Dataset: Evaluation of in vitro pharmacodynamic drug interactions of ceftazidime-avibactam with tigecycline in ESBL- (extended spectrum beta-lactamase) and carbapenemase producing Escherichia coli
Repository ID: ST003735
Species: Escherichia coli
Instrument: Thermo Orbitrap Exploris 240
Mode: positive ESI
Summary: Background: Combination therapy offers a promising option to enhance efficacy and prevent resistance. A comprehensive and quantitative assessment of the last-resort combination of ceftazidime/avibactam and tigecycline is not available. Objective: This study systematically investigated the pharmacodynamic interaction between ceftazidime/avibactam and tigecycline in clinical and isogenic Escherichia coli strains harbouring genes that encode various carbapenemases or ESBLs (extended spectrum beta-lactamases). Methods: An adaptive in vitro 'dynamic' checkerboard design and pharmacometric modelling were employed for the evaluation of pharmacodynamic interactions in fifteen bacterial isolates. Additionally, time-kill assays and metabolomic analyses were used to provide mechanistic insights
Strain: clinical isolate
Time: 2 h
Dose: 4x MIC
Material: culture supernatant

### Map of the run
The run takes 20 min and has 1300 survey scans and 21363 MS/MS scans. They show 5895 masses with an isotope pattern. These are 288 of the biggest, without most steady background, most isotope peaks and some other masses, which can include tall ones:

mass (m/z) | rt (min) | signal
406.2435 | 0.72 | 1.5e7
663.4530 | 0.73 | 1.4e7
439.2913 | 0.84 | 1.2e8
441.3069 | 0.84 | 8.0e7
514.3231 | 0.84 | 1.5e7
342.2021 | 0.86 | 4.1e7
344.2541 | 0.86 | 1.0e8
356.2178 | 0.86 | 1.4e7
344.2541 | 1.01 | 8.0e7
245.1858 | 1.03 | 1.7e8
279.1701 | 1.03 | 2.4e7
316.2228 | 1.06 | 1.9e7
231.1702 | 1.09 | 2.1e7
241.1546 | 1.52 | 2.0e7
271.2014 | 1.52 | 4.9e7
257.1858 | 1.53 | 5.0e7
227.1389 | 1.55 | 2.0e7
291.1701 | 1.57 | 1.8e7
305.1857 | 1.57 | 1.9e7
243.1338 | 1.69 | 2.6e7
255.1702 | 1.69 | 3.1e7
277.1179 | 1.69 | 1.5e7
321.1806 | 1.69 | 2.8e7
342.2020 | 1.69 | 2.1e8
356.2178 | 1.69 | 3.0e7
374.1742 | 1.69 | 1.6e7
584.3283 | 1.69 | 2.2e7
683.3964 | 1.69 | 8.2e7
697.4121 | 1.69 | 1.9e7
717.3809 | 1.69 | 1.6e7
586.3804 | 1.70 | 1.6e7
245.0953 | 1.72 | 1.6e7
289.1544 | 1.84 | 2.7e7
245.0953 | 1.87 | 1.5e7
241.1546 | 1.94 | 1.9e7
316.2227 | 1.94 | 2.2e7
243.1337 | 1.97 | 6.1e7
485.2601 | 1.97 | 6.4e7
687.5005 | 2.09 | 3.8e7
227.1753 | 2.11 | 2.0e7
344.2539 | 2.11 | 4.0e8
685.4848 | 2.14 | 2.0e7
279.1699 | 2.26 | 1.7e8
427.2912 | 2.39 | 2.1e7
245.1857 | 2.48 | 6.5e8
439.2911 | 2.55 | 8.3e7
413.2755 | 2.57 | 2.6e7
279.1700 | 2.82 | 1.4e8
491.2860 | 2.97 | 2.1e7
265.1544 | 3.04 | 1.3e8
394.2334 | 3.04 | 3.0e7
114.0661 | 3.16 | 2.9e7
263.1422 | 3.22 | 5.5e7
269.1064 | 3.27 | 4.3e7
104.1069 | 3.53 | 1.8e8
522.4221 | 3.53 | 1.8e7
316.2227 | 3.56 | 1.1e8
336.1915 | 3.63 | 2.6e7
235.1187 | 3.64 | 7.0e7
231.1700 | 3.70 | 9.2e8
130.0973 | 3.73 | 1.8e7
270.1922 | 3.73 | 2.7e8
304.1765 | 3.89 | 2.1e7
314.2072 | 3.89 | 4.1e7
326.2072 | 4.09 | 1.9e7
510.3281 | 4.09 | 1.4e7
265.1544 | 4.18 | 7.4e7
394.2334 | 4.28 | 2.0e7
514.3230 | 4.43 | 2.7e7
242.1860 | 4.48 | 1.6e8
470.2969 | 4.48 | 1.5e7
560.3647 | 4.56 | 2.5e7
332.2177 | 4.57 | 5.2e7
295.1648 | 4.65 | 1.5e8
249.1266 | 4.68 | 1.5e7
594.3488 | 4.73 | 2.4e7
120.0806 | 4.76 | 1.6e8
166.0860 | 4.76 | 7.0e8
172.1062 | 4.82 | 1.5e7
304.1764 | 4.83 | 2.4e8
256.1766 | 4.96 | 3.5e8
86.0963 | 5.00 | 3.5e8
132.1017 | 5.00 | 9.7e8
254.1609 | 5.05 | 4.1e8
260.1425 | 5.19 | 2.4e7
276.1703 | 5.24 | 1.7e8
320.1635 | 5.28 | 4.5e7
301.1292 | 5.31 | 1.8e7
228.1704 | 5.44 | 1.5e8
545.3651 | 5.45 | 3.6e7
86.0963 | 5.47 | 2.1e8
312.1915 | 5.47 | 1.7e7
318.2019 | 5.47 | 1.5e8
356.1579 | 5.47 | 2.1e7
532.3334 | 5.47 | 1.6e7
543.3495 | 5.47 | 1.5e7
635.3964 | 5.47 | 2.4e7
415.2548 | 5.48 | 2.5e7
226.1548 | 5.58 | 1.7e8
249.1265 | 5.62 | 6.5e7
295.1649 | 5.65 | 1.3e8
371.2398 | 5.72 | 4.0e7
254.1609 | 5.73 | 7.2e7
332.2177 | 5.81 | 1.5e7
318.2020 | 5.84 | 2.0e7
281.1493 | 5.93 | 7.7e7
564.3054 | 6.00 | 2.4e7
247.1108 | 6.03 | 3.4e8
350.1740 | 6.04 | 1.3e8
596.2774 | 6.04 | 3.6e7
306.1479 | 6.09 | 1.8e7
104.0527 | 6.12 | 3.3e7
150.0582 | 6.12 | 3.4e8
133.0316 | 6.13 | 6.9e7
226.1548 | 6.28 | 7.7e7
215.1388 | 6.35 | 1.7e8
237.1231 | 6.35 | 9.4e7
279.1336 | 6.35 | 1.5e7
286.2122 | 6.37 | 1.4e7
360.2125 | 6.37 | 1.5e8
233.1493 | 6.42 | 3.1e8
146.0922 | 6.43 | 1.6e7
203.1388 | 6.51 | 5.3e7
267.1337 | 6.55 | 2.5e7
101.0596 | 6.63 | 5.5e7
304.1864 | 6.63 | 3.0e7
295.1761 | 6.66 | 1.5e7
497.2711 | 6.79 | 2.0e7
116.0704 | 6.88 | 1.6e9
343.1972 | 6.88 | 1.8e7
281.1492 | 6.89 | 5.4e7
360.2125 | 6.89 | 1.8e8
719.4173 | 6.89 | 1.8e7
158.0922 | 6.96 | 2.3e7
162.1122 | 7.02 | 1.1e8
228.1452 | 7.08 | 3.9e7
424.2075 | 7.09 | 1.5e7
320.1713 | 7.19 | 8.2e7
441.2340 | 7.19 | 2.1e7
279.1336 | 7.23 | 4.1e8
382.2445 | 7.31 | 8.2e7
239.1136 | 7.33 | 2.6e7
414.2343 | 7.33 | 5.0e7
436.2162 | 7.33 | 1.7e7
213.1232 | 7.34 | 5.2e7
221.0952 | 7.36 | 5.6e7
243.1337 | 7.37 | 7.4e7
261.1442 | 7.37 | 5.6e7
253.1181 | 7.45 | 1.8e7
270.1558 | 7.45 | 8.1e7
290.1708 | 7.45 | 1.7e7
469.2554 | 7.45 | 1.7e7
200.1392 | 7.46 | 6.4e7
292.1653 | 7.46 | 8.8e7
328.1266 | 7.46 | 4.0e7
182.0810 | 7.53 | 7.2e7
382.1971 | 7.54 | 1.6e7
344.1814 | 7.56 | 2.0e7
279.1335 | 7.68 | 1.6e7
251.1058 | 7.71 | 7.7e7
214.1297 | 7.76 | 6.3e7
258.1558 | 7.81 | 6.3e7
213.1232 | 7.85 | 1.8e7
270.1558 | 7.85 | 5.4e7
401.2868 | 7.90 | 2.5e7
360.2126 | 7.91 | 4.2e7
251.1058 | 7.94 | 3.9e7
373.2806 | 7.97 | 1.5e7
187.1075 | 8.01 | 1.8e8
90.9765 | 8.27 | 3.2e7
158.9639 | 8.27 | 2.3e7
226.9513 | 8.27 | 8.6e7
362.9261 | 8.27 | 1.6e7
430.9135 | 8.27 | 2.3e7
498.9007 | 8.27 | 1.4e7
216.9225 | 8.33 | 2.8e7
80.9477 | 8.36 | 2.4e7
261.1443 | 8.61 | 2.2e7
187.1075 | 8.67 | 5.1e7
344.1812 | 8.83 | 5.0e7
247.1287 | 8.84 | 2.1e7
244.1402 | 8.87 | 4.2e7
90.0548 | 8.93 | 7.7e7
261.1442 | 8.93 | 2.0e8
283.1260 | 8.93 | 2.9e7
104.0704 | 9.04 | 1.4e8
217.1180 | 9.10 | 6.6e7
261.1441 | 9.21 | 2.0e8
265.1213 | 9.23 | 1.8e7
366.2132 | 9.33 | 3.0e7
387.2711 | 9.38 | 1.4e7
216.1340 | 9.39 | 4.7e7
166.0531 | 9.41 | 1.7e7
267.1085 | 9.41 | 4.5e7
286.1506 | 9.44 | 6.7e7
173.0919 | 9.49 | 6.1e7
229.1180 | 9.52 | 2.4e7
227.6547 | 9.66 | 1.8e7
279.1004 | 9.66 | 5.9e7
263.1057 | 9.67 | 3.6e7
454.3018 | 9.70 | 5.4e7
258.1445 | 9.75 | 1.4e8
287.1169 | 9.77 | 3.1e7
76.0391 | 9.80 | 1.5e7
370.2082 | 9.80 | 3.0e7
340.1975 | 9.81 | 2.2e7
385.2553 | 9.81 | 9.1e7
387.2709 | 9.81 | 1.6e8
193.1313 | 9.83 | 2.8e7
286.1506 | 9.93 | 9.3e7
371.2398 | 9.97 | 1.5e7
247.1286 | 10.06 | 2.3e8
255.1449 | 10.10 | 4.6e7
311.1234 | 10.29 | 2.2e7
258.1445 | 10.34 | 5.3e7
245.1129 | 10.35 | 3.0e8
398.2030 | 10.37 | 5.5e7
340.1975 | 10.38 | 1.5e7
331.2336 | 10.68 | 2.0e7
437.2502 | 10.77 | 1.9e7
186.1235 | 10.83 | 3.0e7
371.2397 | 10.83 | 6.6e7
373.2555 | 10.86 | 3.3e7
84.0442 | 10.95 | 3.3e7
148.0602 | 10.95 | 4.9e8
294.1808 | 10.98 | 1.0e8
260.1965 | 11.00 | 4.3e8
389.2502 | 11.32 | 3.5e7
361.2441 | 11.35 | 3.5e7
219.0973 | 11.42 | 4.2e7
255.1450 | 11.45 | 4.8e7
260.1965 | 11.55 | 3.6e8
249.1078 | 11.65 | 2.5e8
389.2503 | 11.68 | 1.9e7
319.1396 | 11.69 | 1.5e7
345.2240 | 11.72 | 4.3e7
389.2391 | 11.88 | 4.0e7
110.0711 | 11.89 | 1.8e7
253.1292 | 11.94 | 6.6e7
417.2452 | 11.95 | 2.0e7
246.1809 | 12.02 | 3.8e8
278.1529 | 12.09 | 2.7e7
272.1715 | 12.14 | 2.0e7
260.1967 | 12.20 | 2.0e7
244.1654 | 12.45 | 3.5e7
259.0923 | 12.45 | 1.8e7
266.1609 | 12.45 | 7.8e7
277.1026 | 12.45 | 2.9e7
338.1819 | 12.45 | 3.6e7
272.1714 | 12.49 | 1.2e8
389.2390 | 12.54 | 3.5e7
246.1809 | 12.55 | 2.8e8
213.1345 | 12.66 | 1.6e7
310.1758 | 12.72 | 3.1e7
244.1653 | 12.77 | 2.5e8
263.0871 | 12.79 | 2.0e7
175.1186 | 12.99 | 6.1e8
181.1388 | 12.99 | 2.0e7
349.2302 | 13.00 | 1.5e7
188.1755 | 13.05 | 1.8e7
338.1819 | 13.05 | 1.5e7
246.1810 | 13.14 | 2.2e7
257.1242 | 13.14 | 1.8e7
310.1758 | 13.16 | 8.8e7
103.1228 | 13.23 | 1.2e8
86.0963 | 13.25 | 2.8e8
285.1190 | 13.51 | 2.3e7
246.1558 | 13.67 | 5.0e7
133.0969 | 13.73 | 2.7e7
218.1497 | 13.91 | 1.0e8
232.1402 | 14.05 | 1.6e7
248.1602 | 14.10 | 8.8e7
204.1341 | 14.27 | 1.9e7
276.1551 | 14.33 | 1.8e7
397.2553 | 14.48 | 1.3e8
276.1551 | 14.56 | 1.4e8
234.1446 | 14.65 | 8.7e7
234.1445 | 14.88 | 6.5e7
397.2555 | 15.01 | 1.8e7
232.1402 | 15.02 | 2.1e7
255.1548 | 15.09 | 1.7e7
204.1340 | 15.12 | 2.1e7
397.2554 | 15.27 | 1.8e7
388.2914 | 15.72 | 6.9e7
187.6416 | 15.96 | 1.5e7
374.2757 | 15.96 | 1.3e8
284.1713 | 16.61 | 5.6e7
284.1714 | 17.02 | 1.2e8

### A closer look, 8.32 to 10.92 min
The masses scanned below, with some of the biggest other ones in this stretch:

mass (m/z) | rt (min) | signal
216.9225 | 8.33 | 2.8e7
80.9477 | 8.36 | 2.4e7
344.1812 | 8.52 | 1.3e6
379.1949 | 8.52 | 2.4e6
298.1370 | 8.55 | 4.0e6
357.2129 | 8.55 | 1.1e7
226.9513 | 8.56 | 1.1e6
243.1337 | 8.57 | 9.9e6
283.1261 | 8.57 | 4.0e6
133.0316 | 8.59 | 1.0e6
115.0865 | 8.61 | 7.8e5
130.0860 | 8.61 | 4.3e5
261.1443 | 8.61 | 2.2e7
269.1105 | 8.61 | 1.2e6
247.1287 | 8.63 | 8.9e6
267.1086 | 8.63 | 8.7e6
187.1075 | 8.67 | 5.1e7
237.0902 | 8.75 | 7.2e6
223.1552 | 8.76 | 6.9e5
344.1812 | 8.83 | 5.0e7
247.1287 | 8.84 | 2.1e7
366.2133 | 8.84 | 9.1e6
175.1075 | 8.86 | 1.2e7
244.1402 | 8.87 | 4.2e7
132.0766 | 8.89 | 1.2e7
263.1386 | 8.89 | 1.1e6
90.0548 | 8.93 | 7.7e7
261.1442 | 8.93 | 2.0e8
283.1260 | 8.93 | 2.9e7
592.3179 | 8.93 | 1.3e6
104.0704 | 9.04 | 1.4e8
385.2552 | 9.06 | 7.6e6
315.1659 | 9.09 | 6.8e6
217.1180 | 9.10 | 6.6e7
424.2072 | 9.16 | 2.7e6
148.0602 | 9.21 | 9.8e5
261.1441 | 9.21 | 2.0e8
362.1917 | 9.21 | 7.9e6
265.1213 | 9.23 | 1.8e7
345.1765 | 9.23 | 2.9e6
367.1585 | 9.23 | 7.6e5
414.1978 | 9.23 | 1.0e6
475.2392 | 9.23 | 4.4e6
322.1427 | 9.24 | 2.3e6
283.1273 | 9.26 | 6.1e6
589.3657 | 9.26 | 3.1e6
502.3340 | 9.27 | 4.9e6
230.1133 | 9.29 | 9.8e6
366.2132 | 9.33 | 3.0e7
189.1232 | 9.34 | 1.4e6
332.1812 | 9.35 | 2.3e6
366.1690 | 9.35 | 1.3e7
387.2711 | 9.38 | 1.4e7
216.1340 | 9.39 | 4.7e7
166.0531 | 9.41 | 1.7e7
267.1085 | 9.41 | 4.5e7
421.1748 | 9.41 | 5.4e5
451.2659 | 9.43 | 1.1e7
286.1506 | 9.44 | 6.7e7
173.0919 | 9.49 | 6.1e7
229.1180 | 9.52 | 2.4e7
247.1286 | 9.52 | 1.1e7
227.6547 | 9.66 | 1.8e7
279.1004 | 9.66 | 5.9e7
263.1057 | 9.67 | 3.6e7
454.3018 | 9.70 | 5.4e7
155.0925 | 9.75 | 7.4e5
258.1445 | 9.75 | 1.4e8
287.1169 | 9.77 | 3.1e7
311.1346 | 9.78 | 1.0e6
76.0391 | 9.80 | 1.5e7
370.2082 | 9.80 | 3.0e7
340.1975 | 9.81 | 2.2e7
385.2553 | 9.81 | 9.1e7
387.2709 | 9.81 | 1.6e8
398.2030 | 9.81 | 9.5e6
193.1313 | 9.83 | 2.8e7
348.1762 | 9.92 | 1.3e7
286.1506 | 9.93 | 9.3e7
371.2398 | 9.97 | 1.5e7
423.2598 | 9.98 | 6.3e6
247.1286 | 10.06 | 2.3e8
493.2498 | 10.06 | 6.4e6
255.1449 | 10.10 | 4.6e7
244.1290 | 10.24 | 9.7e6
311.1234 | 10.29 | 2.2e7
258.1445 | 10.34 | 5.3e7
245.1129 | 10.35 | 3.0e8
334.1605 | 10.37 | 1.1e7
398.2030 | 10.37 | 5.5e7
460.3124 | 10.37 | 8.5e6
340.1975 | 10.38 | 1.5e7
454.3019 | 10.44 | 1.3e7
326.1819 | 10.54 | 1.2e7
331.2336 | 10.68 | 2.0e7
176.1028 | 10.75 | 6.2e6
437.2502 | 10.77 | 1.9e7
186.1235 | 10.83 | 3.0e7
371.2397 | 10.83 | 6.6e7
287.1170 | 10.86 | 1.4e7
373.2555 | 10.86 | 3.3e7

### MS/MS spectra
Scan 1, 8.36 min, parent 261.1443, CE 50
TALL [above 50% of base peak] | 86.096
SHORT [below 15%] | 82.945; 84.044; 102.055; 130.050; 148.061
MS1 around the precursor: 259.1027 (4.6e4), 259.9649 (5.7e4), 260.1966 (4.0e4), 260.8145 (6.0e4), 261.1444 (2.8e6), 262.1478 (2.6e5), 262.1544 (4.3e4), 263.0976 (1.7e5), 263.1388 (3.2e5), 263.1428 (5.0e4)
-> [M+H]+ of C11H20N2O5; probably Leu-Glu, CC(C)CC(N)C(=O)NC(CCC(=O)O)C(=O)O or a near isomer. Class: Carboxylic acids and derivatives.
Fragment ions: 84.044: C4H6NO+; 86.096: C5H12N+; 130.050: C5H8NO3+; 148.061: C5H10NO4+

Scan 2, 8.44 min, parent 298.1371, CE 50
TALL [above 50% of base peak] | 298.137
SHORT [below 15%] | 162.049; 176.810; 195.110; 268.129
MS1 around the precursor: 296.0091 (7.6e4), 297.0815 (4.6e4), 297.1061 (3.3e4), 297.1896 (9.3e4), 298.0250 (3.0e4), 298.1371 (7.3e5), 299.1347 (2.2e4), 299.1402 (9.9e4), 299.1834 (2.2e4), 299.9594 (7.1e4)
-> Tentative composition C11H21N3NaO5+. This ion alone may not settle the call.

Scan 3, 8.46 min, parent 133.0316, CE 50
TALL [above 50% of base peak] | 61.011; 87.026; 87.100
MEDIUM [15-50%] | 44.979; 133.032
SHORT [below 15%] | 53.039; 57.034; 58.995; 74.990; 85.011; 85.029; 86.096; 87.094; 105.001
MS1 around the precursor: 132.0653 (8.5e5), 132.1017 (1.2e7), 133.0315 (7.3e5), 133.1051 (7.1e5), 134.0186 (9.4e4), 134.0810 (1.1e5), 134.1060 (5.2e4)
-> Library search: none. No confident formula. Neutral losses: CH2O2 to 87.026. Fragments with one fitting formula: 85.029 C4H5O2+, 57.034 C3H5O+, 53.039 C4H5+. The spectrum may be mixed.

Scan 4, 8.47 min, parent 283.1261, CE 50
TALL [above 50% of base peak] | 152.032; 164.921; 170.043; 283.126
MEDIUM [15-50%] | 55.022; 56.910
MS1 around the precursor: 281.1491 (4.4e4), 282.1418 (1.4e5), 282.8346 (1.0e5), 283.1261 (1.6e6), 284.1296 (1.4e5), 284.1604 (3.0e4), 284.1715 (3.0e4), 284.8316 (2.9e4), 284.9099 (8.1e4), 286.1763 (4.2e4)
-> Appears at about the same time as scan 1, and the two masses fit one molecule, C11H20N2O5, as [M+H]+ there and [M+Na]+ here. That would make the ion C11H20N2NaO5+.
Candidates for C11H20N2O5 [M+Na]+, with the chance of each: gamma-Glutamylleucine, CC(C)CC(NC(=O)CCC(N)C(=O)O)C(=O)O 0.16; gamma-Glu-Ile, CCC(C)C(NC(=O)CCC(N)C(=O)O)C(=O)O 0.04; none of these 0.80
Fragment ions: 152.032: C5H7NNaO3+; 170.043: C5H9NNaO4+; 283.126: C11H20N2NaO5+ (precursor)

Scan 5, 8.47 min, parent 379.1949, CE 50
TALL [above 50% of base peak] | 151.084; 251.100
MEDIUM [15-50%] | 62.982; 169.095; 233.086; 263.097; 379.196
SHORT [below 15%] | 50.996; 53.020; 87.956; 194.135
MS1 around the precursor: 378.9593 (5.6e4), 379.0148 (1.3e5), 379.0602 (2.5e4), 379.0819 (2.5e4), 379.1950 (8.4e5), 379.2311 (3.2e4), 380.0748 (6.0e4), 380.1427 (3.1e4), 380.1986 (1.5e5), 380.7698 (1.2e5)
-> C16H28N4NaO5+; most likely C16H28N4O5 as [M+Na]+. No structure assigned. Class: Polypeptides. This ion alone may not settle the call.
Fragment ions: 151.084: C6H12N2NaO+; 169.095: C6H14N2NaO2+; 233.086: C5H14N4NaO5+; 251.100: C10H16N2NaO4+; 379.196: C16H28N4NaO5+ (precursor)

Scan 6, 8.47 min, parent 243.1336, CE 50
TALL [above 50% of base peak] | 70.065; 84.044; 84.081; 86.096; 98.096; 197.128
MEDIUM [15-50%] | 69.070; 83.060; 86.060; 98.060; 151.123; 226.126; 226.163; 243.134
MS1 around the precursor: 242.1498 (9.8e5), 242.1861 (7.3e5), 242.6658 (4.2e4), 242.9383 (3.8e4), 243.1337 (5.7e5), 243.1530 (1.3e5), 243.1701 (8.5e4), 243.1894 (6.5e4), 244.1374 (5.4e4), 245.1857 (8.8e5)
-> C11H19N2O4+; most likely C11H18N2O4 as [M+H]+. No structure assigned. This scan alone may not settle the call.
Fragment ions: 69.070: C5H9+; 70.065: C4H8N+; 83.060: C4H7N2+; 84.044: C4H6NO+; 84.081: C5H10N+; 86.060: C4H8NO+; 86.096: C5H12N+; 98.060: C5H8NO+; 98.096: C6H12N+; 151.123: C9H15N2+ (loss of C2H4O4); 197.128: C10H17N2O2+ (loss of CH2O2); 243.134: C11H19N2O4+ (precursor)

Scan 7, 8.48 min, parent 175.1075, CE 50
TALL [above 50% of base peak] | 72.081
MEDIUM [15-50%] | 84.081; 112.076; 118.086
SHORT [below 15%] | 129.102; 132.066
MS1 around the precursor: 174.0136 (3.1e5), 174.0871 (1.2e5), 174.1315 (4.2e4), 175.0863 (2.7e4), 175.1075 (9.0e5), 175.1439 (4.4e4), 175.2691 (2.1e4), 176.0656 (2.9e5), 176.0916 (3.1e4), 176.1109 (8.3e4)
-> [M+H]+ of C7H14N2O3; a weak lead is Gly-Val, CC(C)C(NC(=O)CN)C(=O)O or something close to it. Class: Carboxylic acids and derivatives.
Fragment ions: 72.081: C4H10N+; 84.081: C5H10N+ (loss of C2H5NO3); 112.076: C6H10NO+ (loss of CH5NO2); 118.086: C5H12NO2+ (loss of C2H3NO); 129.102: C6H13N2O+ (loss of CH2O2); 132.066: C5H10NO3+ (loss of C2H5N)

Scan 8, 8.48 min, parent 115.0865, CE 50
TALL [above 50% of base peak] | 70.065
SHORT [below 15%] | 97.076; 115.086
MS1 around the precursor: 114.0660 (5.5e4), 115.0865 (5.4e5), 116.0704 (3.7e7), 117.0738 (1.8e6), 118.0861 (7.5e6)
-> Composition C5H11N2O+; not identified further. Class: Carboxylic acids and derivatives.
Fragment ions: 70.065: C4H8N+ (loss of CH3NO); 115.086: C5H11N2O+ (precursor)

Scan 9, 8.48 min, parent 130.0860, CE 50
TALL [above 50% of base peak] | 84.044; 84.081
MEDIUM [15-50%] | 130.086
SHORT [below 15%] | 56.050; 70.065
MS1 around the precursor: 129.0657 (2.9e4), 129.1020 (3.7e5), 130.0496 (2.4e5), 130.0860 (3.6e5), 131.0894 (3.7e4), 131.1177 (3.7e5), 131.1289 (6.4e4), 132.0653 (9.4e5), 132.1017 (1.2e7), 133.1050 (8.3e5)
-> [M+H]+ of C6H11NO2; best candidate, uncertain: Pipecolic acid, O=C(O)C1CCCCN1. Class: Carboxylic acids and derivatives.
Candidates for C6H11NO2 [M+H]+, with the chance of each: Pipecolic acid, O=C(O)C1CCCCN1 0.70; none of these 0.30
Fragment ions: 56.050: C3H6N+ (loss of C3H6O2); 70.065: C4H8N+ (loss of C2H4O2); 84.044: C4H6NO+ (loss of C2H6O); 84.081: C5H10N+ (loss of CH2O2); 130.086: C6H12NO2+ (precursor)

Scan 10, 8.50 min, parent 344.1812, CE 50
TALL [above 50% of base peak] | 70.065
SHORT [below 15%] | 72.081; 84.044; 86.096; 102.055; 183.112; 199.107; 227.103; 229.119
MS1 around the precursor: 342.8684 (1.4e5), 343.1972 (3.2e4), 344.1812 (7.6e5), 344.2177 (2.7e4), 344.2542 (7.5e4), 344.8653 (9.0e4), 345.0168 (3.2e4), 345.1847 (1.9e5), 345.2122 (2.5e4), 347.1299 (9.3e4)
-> [M+H]+ of C15H25N3O6; a weak lead is Pro-Glu-Val, CC(C)C(NC(=O)C(CCC(=O)O)NC(=O)C1CCCN1)C(=O)O or something close to it. Class: Carboxylic acids and derivatives.
Fragment ions: 70.065: C4H8N+; 72.081: C4H10N+; 86.096: C5H12N+; 199.107: C9H15N2O3+; 229.119: C10H17N2O4+

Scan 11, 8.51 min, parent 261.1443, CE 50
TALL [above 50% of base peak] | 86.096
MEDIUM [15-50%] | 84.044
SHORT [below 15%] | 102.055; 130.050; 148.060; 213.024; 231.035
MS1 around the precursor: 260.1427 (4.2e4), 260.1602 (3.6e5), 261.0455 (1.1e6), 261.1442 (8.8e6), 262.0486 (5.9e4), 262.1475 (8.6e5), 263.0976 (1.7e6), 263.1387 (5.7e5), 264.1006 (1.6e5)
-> [M+H]+ of C11H20N2O5; probably Leu-Glu, CC(C)CC(N)C(=O)NC(CCC(=O)O)C(=O)O or a near isomer. Class: Carboxylic acids and derivatives.
Fragment ions: 84.044: C4H6NO+; 86.096: C5H12N+; 130.050: C5H8NO3+; 148.060: C5H10NO4+

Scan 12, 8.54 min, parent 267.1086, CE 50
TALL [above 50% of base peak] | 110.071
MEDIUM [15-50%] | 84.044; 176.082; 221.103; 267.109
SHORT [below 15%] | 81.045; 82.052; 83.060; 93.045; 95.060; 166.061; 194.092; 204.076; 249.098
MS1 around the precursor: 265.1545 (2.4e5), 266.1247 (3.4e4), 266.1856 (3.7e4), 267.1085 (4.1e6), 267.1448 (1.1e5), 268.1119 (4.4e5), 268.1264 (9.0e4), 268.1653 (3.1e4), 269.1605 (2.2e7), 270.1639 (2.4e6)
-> [M+H]+ of C11H14N4O4; a weak lead is O=C1CCC(C(=O)NC(Cc2cnc[nH]2)C(=O)O)N1 or something close to it. Class: Carboxylic acids and derivatives.
Candidates for C11H14N4O4 [M+H]+, with the chance of each: O=C1CCC(C(=O)NC(Cc2cnc[nH]2)C(=O)O)N1 0.36; none of these 0.64
Fragment ions: 81.045: C4H5N2+; 83.060: C4H7N2+; 84.044: C4H6NO+; 93.045: C5H5N2+; 95.060: C5H7N2+; 110.071: C5H8N3+; 166.061: C7H8N3O2+; 176.082: C9H10N3O+ (loss of C2H5NO3); 204.076: C10H10N3O2+ (loss of CH5NO2); 221.103: C10H13N4O2+ (loss of CH2O2); 249.098: C11H13N4O3+ (loss of H2O); 267.109: C11H15N4O4+ (precursor)

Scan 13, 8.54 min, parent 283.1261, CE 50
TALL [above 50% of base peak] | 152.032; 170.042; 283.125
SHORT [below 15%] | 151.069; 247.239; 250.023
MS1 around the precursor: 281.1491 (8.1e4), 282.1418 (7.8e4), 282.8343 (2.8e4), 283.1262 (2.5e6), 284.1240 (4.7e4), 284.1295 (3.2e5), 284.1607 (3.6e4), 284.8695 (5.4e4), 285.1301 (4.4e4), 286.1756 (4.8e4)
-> Comes out with scan 1, and the two masses fit one molecule, C11H20N2O5, as [M+H]+ there and [M+Na]+ here. That would make the ion C11H20N2NaO5+.
Fragment ions: 152.032: C5H7NNaO3+; 170.042: C5H9NNaO4+; 283.125: C11H20N2NaO5+ (precursor)

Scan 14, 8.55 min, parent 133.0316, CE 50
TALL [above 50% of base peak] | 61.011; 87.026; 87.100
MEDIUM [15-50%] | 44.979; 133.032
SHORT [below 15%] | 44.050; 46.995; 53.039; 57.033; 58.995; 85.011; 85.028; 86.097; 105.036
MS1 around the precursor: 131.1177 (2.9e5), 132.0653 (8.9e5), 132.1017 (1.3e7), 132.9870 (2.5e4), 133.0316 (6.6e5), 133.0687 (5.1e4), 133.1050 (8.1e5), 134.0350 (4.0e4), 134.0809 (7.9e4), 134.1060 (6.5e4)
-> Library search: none. No confident formula. Neutral losses: CH2O2 to 87.026. Fragments with one fitting formula: 85.028 C4H5O2+, 57.033 C3H5O+, 53.039 C4H5+. The spectrum may be mixed.

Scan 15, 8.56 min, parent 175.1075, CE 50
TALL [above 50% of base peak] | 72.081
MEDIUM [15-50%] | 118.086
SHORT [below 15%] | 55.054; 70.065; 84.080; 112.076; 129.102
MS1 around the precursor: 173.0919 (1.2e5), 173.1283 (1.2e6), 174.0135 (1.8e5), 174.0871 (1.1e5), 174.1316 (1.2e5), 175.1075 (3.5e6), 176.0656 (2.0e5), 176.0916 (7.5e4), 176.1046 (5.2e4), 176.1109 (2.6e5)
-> [M+H]+ of C7H14N2O3; a weak lead is Gly-Val, CC(C)C(NC(=O)CN)C(=O)O or something close to it. Class: Carboxylic acids and derivatives.
Fragment ions: 55.054: C4H7+; 72.081: C4H10N+; 84.080: C5H10N+ (loss of C2H5NO3); 112.076: C6H10NO+ (loss of CH5NO2); 118.086: C5H12NO2+ (loss of C2H3NO); 129.102: C6H13N2O+ (loss of CH2O2)

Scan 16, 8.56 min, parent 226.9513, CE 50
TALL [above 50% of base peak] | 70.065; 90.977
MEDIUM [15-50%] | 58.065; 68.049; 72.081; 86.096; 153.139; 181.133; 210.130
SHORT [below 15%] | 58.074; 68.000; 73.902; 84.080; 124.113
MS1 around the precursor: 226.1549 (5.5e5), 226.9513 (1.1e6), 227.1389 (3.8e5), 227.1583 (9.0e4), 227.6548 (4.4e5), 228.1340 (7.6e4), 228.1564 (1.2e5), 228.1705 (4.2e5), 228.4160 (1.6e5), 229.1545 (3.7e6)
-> Reads as salt cluster ion. This scan alone may not settle the call.

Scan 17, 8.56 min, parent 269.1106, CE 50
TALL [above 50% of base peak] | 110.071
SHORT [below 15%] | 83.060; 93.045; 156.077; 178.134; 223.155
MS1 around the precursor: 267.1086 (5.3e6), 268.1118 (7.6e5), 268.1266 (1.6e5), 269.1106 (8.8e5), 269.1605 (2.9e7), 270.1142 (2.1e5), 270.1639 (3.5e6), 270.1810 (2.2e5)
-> Composition C10H18N2NaO5+; not identified further. This ion alone may not settle the call. The spectrum may be mixed.

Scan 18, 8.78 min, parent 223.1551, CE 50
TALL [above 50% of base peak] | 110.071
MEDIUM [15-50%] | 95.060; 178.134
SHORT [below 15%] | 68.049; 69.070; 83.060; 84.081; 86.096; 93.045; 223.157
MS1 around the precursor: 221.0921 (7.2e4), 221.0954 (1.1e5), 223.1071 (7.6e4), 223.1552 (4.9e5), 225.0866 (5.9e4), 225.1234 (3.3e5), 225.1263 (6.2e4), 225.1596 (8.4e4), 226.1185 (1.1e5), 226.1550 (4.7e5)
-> Composition C11H19N4O+; not identified further. Class: Carboxylic acids and derivatives.
Fragment ions: 83.060: C4H7N2+; 84.081: C5H10N+; 86.096: C5H12N+; 93.045: C5H5N2+; 95.060: C5H7N2+; 110.071: C5H8N3+; 178.134: C10H16N3+ (loss of CH3NO); 223.157: C11H19N4O+ (precursor)

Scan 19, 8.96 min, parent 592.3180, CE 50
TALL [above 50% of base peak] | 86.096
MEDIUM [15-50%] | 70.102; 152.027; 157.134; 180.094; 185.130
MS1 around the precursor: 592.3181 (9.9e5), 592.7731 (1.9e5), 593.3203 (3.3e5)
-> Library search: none. No confident formula. Fragments with one fitting formula: 157.134 C8H17N2O+, 86.096 C5H12N+. Commonly read as 86.096 (leucine or isoleucine immonium), though other structures fit.

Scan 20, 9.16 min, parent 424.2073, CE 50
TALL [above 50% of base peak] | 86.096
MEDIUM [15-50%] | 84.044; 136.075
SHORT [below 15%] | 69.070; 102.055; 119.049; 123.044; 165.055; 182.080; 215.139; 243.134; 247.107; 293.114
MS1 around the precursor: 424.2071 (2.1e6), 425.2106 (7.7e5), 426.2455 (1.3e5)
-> C20H30N3O7+; most likely C20H29N3O7 as [M+H]+. No structure assigned. Class: Polypeptides.
Candidates for C20H29N3O7 [M+H]+, with the chance of each: Ile-Glu-Tyr, CCC(C)C(N)C(=O)NC(CCC(=O)O)C(=O)NC(Cc1ccc(O)cc1)C(=O)O 0.53; Leu-Glu-Tyr, CC(C)CC(N)C(=O)NC(CCC(=O)O)C(=O)NC(Cc1ccc(O)cc1)C(=O)O 0.05; none of these 0.42
Fragment ions: 69.070: C5H9+; 84.044: C4H6NO+; 86.096: C5H12N+; 102.055: C4H8NO2+; 136.075: C8H10NO+; 165.055: C9H9O3+; 182.080: C9H12NO3+; 215.139: C10H19N2O3+; 247.107: C13H15N2O3+

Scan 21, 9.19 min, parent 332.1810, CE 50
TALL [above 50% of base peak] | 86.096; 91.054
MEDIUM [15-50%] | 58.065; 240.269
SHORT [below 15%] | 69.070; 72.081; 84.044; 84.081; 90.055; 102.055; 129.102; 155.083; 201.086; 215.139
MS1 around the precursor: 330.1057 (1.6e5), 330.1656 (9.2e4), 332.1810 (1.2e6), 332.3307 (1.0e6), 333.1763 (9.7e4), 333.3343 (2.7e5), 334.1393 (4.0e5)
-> C14H26N3O6+; most likely C14H25N3O6 as [M+H]+. No structure assigned. Class: Polypeptides.
Candidates for C14H25N3O6 [M+H]+, with the chance of each: Ile-Ala-Glu, CCC(C)C(N)C(=O)NC(C)C(=O)NC(CCC(=O)O)C(=O)O 0.27; Ala-Ile-Glu, CCC(C)C(NC(=O)C(C)N)C(=O)NC(CCC(=O)O)C(=O)O 0.13; none of these 0.60
Fragment ions: 58.065: C3H8N+; 69.070: C5H9+; 84.044: C4H6NO+; 86.096: C5H12N+; 90.055: C3H8NO2+; 91.054: C7H7+; 102.055: C4H8NO2+; 201.086: C8H13N2O4+; 215.139: C10H19N2O3+

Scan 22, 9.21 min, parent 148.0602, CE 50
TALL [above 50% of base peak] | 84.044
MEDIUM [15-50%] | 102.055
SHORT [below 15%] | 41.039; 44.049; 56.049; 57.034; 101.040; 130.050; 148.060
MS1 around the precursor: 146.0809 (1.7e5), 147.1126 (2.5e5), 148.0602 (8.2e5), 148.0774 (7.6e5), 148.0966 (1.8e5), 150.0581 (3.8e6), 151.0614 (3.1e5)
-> glutamic acid, NC(CCC(=O)O)C(=O)O; C5H9NO4, [M+H]+. No standard was run. Class: Carboxylic acids and derivatives.
Candidates for C5H9NO4 [M+H]+, with the chance of each: glutamic acid, NC(CCC(=O)O)C(=O)O 0.91; none of these 0.09
Fragment ions: 56.049: C3H6N+ (loss of C2H4O4); 57.034: C3H5O+ (loss of C2H5NO3); 84.044: C4H6NO+ (loss of CH2O2 + H2O); 102.055: C4H8NO2+ (loss of CH2O2); 130.050: C5H8NO3+ (loss of H2O); 148.060: C5H10NO4+ (precursor)

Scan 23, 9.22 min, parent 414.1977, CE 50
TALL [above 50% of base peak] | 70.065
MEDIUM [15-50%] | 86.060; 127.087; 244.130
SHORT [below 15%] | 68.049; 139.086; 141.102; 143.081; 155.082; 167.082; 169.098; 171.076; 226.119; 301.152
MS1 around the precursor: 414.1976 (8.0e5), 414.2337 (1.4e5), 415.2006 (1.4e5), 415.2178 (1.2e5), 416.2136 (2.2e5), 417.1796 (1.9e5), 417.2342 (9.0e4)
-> C17H28N5O7+; most likely C17H27N5O7 as [M+H]+. No structure assigned. Class: Polypeptides.
Candidates for C17H27N5O7 [M+H]+, with the chance of each: CC(NC(=O)C1CCCN1C(=O)CNC(=O)C1CC(O)CN1)C(=O)NCC(=O)O (in silico) 0.17; none of these 0.83
Fragment ions: 70.065: C4H8N+; 86.060: C4H8NO+; 127.087: C6H11N2O+; 139.086: C7H11N2O+; 141.102: C7H13N2O+; 143.081: C6H11N2O2+; 155.082: C7H11N2O2+; 169.098: C8H13N2O2+; 171.076: C7H11N2O3+; 226.119: C10H16N3O3+; 244.130: C10H18N3O4+

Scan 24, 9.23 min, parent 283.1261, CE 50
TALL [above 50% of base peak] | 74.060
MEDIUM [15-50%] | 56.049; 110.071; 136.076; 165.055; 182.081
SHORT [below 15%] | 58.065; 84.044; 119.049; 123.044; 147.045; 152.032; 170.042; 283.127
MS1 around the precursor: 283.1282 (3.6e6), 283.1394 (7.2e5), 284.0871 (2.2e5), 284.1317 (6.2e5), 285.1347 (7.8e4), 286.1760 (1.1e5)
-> Composition C11H20N2NaO5+; not identified further. This ion alone may not settle the call.
Fragment ions: 56.049: C3H6N+; 58.065: C3H8N+; 74.060: C3H8NO+; 84.044: C4H6NO+; 119.049: C8H7O+; 123.044: C7H7O2+; 136.076: C8H10NO+; 147.045: C9H7O2+; 152.032: C5H7NNaO3+; 165.055: C9H9O3+; 170.042: C5H9NNaO4+; 182.081: C9H12NO3+; 283.127: C11H20N2NaO5+ (precursor)

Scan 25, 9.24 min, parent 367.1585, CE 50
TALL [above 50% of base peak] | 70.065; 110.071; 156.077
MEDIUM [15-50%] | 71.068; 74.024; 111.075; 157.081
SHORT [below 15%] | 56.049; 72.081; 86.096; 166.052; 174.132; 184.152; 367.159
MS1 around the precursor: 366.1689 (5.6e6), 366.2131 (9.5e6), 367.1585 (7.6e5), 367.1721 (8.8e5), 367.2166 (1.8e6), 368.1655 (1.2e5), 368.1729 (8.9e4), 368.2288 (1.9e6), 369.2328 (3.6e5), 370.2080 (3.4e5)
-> C14H24N4NaO6+; most likely C14H24N4O6 as [M+Na]+. No structure assigned. Class: Polypeptides. This ion alone may not settle the call.
Fragment ions: 56.049: C3H6N+; 70.065: C4H8N+; 72.081: C4H10N+; 74.024: C2H4NO2+; 86.096: C5H12N+; 110.071: C5H8N3+; 156.077: C6H10N3O2+; 166.052: C11H6N2+•; 367.159: C14H24N4NaO6+ (precursor)

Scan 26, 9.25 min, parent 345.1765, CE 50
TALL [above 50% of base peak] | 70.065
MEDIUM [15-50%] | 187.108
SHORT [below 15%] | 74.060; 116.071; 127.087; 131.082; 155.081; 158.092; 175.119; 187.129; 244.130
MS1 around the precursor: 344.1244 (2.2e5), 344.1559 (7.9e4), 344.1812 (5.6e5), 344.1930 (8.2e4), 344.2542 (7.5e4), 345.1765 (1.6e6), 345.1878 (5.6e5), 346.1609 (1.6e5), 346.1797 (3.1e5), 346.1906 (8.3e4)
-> Elutes with scan 25, and together they fit one molecule, C14H24N4O6, as [M+Na]+ there and [M+H]+ here. So this ion is probably C14H25N4O6+.
Candidates for C14H24N4O6 [M+H]+, with the chance of each: CC(NC(=O)C1CCCN1C(=O)CNC(=O)C(N)C(C)O)C(=O)O (in silico) 0.18; none of these 0.82
Fragment ions: 70.065: C4H8N+; 74.060: C3H8NO+; 127.087: C6H11N2O+; 155.081: C7H11N2O2+; 158.092: C6H12N3O2+; 187.108: C8H15N2O3+

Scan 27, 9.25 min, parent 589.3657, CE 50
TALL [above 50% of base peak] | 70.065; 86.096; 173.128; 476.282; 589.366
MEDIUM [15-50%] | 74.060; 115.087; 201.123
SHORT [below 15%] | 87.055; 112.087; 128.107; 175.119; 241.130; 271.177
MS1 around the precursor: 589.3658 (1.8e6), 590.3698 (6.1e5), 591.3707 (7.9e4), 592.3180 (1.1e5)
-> C25H49N8O8+; most likely C25H48N8O8 as [M+H]+. No structure assigned. Class: Carboxylic acids and derivatives.
Fragment ions: 70.065: C4H8N+; 74.060: C3H8NO+; 86.096: C5H12N+; 87.055: C3H7N2O+; 112.087: C5H10N3+; 115.087: C5H11N2O+; 128.107: C7H14NO+; 173.128: C8H17N2O2+; 175.119: C6H15N4O2+; 201.123: C9H17N2O3+; 241.130: C10H17N4O3+; 271.177: C12H23N4O3+; 476.282: C19H38N7O7+; 589.366: C25H49N8O8+ (precursor)

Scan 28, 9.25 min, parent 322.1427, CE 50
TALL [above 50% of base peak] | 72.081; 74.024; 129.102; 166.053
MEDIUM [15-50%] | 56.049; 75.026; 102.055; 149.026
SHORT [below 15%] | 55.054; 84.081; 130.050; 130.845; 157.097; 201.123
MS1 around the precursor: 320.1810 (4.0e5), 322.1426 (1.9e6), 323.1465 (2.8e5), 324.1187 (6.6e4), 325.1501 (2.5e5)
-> C12H24N3O5S+; most likely C12H23N3O5S as [M+H]+. No structure assigned. Class: Polypeptides.
Candidates for C12H23N3O5S [M+H]+, with the chance of each: CC(C)C(NC(=O)CN)C(=O)NC(CCS(C)=O)C(=O)O (in silico) 0.11; CC(C)C(N)C(=O)NCC(=O)NC(CCS(C)=O)C(=O)O (in silico) 0.03; none of these 0.86
Fragment ions: 55.054: C4H7+; 56.049: C3H6N+; 72.081: C4H10N+; 74.024: C2H4NO2+; 84.081: C5H10N+; 102.055: C4H8NO2+; 129.102: C6H13N2O+; 130.050: C5H8NO3+; 149.026: C5H9O3S+; 157.097: C7H13N2O2+; 166.053: C5H12NO3S+; 201.123: C9H17N2O3+

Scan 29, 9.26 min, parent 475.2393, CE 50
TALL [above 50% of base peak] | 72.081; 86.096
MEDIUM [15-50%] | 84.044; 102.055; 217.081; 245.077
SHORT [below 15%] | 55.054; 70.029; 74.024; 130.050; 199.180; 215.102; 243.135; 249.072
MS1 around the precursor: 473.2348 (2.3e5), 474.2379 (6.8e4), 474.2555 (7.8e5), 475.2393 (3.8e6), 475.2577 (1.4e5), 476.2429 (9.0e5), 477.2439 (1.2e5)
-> Composition C20H35N4O9+; not identified further. Class: Polypeptides.
Fragment ions: 55.054: C4H7+; 70.029: C3H4NO+; 72.081: C4H10N+; 74.024: C2H4NO2+; 84.044: C4H6NO+; 86.096: C5H12N+; 102.055: C4H8NO2+; 130.050: C5H8NO3+; 199.180: C11H23N2O+; 215.102: C9H15N2O4+; 217.081: C8H13N2O5+; 243.135: C11H19N2O4+; 245.077: C9H13N2O6+; 249.072: C8H13N2O7+

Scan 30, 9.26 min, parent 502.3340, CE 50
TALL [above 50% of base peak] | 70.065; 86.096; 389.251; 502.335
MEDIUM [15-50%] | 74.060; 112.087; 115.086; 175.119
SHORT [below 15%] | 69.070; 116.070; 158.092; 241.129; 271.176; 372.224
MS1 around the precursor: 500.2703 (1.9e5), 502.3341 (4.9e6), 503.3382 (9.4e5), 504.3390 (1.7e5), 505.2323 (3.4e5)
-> C22H44N7O6+; most likely C22H43N7O6 as [M+H]+. No structure assigned.
Fragment ions: 69.070: C5H9+; 70.065: C4H8N+; 74.060: C3H8NO+; 86.096: C5H12N+; 112.087: C5H10N3+; 115.086: C5H11N2O+; 116.070: C5H10NO2+; 158.092: C6H12N3O2+; 175.119: C6H15N4O2+; 241.129: C10H17N4O3+; 271.176: C12H23N4O3+; 372.224: C16H30N5O5+; 389.251: C16H33N6O5+; 502.335: C22H44N7O6+ (precursor)

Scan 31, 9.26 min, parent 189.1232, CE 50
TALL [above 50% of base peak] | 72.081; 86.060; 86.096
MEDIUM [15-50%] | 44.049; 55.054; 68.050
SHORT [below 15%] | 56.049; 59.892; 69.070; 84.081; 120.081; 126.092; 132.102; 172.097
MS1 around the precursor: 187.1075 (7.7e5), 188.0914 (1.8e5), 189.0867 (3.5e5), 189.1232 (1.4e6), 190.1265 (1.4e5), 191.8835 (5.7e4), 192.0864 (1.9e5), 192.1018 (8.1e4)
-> C8H17N2O3+; most likely C8H16N2O3 as [M+H]+. No structure assigned. Class: Carboxylic acids and derivatives.
Fragment ions: 44.049: C2H6N+; 55.054: C4H7+; 56.049: C3H6N+; 68.050: C4H6N+; 69.070: C5H9+; 72.081: C4H10N+; 84.081: C5H10N+; 86.060: C4H8NO+; 86.096: C5H12N+; 126.092: C7H12NO+ (loss of CH5NO2); 132.102: C6H14NO2+ (loss of C2H3NO); 172.097: C8H14NO3+ (loss of NH3)

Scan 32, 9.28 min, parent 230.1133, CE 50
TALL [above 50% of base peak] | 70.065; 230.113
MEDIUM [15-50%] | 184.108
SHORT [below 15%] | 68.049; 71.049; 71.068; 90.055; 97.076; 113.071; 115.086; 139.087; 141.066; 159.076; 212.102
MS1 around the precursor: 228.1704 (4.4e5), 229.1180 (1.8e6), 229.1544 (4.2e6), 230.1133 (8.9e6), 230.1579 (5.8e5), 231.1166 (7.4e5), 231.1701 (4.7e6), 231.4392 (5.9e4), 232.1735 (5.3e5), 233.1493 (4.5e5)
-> Composition C9H16N3O4+; not identified further. Class: Carboxylic acids and derivatives.
Fragment ions: 70.065: C4H8N+; 71.049: C4H7O+; 90.055: C3H8NO2+; 97.076: C5H9N2+; 113.071: C5H9N2O+; 115.086: C5H11N2O+; 139.087: C7H11N2O+ (loss of C2H5NO3); 141.066: C6H9N2O2+ (loss of C3H7NO2); 159.076: C6H11N2O3+ (loss of C3H5NO); 184.108: C8H14N3O2+ (loss of CH2O2); 212.102: C9H14N3O3+ (loss of H2O); 230.113: C9H16N3O4+ (precursor)

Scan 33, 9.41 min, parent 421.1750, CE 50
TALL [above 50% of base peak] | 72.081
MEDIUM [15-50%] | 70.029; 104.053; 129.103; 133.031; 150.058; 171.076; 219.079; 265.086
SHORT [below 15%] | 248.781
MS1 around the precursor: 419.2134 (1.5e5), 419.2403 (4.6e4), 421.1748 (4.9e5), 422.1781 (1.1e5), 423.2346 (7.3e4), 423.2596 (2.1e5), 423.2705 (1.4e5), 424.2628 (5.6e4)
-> C16H29N4O7S+; most likely C16H28N4O7S as [M+H]+. No structure assigned.
Candidates for C16H28N4O7S [M+H]+, with the chance of each: CSCCC(NC(=O)C(CC(=O)O)NC(=O)C(NC(=O)CN)C(C)C)C(=O)O (in silico) 0.10; none of these 0.90
Fragment ions: 70.029: C3H4NO+; 72.081: C4H10N+; 104.053: C4H10NS+; 129.103: C6H13N2O+; 133.031: C5H9O2S+; 150.058: C5H12NO2S+; 171.076: C7H11N2O3+; 219.079: C8H15N2O3S+; 265.086: C9H17N2O5S+

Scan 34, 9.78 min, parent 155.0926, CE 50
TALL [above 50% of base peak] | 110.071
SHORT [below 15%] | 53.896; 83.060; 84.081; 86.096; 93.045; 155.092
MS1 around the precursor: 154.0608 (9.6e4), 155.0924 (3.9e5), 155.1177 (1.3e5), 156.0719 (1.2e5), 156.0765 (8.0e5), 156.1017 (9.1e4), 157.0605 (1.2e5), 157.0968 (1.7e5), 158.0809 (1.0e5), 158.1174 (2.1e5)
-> C6H11N4O+; most likely C6H10N4O as [M+H]+. No structure assigned. Class: Carboxylic acids and derivatives.
Candidates for C6H10N4O [M+H]+, with the chance of each: 2-amino-3-(1H-imidazol-5-yl)propanimidic acid, N=C(O)C(N)Cc1cnc[nH]1 0.45; none of these 0.55
Fragment ions: 83.060: C4H7N2+ (loss of C2H4N2O); 84.081: C5H10N+ (loss of CHN3O); 93.045: C5H5N2+ (loss of CH6N2O); 110.071: C5H8N3+ (loss of CH3NO); 155.092: C6H11N4O+ (precursor)

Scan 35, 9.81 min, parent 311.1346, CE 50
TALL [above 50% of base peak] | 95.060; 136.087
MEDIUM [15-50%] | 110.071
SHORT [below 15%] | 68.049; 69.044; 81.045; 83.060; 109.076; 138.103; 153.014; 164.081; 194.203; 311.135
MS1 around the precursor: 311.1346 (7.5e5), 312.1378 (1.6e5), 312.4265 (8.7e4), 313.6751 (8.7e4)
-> Tentative composition C13H19N4O5+.
Fragment ions: 68.049: C4H6N+; 69.044: C3H5N2+; 81.045: C4H5N2+; 83.060: C4H7N2+; 95.060: C5H7N2+; 109.076: C6H9N2+; 110.071: C5H8N3+; 136.087: C7H10N3+; 138.103: C7H12N3+; 164.081: C8H10N3O+; 311.135: C13H19N4O5+ (precursor)

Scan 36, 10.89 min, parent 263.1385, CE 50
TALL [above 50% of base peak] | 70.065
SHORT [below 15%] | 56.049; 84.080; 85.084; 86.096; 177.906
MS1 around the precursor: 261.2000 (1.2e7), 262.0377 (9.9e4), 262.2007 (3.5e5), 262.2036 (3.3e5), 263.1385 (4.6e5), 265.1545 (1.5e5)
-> C14H19N2O3+; most likely C14H18N2O3 as [M+H]+. No structure assigned.
Candidates for C14H18N2O3 [M+H]+, with the chance of each: Prolylyphenylalanine, O=C(O)C(Cc1ccccc1)NC(=O)C1CCCN1 0.16; none of these 0.84
Fragment ions: 56.049: C3H6N+; 70.065: C4H8N+; 84.080: C5H10N+

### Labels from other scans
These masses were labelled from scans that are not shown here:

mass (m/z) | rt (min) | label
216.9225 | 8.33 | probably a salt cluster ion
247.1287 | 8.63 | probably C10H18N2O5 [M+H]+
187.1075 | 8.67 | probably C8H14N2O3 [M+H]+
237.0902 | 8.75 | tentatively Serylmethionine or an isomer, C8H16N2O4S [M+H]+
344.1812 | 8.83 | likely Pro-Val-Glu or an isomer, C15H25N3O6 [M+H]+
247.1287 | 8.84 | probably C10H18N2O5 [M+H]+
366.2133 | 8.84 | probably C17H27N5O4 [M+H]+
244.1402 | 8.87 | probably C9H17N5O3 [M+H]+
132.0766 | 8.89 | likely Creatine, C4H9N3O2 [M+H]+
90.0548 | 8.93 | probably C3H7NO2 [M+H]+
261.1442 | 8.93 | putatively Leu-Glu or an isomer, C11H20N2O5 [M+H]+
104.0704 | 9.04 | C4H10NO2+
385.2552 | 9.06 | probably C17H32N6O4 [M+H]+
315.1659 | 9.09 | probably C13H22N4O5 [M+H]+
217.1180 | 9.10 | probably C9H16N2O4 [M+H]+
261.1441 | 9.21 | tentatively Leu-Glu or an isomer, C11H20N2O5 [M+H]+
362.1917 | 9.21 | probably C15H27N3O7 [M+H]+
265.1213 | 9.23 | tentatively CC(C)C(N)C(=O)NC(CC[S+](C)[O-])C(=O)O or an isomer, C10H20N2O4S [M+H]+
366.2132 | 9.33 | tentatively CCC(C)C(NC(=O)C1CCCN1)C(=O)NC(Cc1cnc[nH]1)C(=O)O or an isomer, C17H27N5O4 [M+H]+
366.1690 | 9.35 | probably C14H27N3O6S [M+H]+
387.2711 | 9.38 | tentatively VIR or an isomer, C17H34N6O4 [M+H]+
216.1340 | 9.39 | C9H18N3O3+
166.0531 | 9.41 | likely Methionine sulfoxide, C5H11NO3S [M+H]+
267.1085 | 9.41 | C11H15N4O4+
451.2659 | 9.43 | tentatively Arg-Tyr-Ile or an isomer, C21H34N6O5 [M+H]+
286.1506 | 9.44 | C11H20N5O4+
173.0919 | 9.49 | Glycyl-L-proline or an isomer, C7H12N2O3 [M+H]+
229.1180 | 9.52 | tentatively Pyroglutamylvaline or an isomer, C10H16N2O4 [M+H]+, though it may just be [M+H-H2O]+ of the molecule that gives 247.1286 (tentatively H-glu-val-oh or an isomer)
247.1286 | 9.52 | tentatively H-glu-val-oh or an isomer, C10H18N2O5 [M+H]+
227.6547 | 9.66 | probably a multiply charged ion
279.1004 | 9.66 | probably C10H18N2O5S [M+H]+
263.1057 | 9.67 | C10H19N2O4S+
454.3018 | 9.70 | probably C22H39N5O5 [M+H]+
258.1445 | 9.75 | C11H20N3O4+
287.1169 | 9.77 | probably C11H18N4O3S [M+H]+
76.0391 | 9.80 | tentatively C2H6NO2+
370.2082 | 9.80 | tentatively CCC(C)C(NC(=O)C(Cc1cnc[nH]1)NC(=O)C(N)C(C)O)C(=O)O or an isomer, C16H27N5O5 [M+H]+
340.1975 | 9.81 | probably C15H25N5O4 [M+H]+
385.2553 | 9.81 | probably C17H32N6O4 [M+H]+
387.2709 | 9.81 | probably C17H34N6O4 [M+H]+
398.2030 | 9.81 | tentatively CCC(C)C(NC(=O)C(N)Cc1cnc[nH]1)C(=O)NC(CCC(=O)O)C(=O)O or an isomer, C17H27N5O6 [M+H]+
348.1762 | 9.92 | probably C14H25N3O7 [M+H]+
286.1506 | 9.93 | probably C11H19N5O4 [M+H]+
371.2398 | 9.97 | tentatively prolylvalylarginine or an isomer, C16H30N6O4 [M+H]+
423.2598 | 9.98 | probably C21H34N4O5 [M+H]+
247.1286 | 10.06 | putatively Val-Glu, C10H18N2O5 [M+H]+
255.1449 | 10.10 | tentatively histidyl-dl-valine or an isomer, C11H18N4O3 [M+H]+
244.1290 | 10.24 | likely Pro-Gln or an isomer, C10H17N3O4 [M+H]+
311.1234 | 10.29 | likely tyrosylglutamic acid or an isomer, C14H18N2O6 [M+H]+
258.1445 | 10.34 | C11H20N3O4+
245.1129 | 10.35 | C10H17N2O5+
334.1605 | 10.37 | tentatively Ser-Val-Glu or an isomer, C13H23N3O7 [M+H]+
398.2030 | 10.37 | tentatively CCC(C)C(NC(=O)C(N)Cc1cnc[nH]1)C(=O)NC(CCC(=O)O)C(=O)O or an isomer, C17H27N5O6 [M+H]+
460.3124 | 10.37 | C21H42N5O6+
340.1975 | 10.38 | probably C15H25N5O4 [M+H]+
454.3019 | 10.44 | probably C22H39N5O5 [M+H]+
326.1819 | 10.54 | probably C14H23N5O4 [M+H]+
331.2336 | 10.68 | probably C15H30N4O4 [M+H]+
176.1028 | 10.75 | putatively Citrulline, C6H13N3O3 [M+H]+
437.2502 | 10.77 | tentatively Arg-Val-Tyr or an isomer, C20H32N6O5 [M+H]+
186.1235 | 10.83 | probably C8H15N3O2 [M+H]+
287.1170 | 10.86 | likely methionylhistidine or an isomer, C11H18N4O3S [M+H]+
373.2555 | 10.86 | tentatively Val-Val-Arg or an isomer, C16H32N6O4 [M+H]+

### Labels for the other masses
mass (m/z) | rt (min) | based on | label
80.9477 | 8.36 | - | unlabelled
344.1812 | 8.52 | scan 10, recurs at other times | tentatively Pro-Glu-Val or an isomer, C15H25N3O6 [M+H]+ (perhaps background, or a peak's tail)
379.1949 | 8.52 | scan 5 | probably C16H28N4O5 [M+Na]+
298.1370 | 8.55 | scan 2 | tentatively C11H21N3NaO5+
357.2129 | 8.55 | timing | probably [M+H]+ of the molecule that gives 379.1949 (C16H28N4O5)
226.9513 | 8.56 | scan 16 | probably a salt cluster ion
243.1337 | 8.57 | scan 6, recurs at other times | probably C11H18N2O4 [M+H]+ (perhaps background, or a peak's tail)
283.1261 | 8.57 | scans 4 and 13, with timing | probably [M+Na]+ of the molecule that gives 261.1443 (likely Leu-Glu or an isomer)
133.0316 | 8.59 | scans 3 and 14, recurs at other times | unlabelled (perhaps background, or a peak's tail)
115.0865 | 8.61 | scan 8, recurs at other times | C5H11N2O+ (perhaps background, or a peak's tail)
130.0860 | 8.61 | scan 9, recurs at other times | tentatively Pipecolic acid, C6H11NO2 [M+H]+ (perhaps background, or a peak's tail)
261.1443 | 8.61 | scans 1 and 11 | likely Leu-Glu or an isomer, C11H20N2O5 [M+H]+
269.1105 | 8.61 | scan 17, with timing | probably [M+Na]+ of the molecule that gives 247.1287 (C10H18N2O5)
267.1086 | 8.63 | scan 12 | tentatively O=C1CCC(C(=O)NC(Cc2cnc[nH]2)C(=O)O)N1 or an isomer, C11H14N4O4 [M+H]+
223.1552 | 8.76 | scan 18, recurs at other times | C11H19N4O+ (perhaps background, or a peak's tail)
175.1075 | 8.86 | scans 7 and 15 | tentatively Gly-Val or an isomer, C7H14N2O3 [M+H]+
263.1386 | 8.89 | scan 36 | probably C14H18N2O3 [M+H]+
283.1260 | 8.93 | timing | probably [M+Na]+ of the molecule that gives 261.1442 (putatively Leu-Glu or an isomer)
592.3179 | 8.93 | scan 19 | unlabelled
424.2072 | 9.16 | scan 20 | probably C20H29N3O7 [M+H]+
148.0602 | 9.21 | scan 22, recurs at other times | glutamic acid, C5H9NO4 [M+H]+ (perhaps background, or a peak's tail)
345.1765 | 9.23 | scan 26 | probably C14H24N4O6 [M+H]+
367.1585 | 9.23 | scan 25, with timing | probably [M+Na]+ of the molecule that gives 345.1765 (C14H24N4O6)
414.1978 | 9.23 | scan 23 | probably C17H27N5O7 [M+H]+
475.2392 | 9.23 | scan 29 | C20H35N4O9+
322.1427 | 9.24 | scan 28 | probably C12H23N3O5S [M+H]+
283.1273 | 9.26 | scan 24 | probably C11H20N2NaO5+
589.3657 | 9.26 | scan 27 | probably C25H48N8O8 [M+H]+
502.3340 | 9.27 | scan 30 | probably C22H43N7O6 [M+H]+
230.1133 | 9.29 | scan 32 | C9H16N3O4+
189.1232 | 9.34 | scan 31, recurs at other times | probably C8H16N2O3 [M+H]+ (perhaps background, or a peak's tail)
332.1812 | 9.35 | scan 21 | probably C14H25N3O6 [M+H]+
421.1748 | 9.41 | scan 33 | probably C16H28N4O7S [M+H]+
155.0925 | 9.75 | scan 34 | probably C6H10N4O [M+H]+
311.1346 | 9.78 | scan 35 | tentatively C13H19N4O5+
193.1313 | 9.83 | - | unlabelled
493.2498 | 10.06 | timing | probably [2M+H]+ of the molecule that gives 247.1286 (putatively Val-Glu)
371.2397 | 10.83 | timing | probably [2M+H]+ of the molecule that gives 186.1235 (C8H15N3O2)

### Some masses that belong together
- At 8.52 min, 2 masses probably come from one molecule, C16H28N4O5: 379.1949 [M+Na]+ and 357.2129 [M+H]+.
- At 8.61 min, 2 masses probably come from one molecule, likely Leu-Glu or an isomer (C11H20N2O5): 261.1443 [M+H]+ and 283.1261 [M+Na]+.
- At 8.63 min, 2 masses probably come from one molecule, C10H18N2O5: 247.1287 [M+H]+ and 269.1105 [M+Na]+.
- At 8.93 min, 2 masses probably come from one molecule, putatively Leu-Glu or an isomer (C11H20N2O5): 261.1442 [M+H]+ and 283.1260 [M+Na]+.
- At 9.23 min, 2 masses probably come from one molecule, C14H24N4O6: 345.1765 [M+H]+ and 367.1585 [M+Na]+.
- At 10.06 min, 2 masses probably come from one molecule, putatively Val-Glu (C10H18N2O5): 247.1286 [M+H]+ and 493.2498 [2M+H]+.
- At 10.83 min, 2 masses probably come from one molecule, C8H15N3O2: 186.1235 [M+H]+ and 371.2397 [2M+H]+.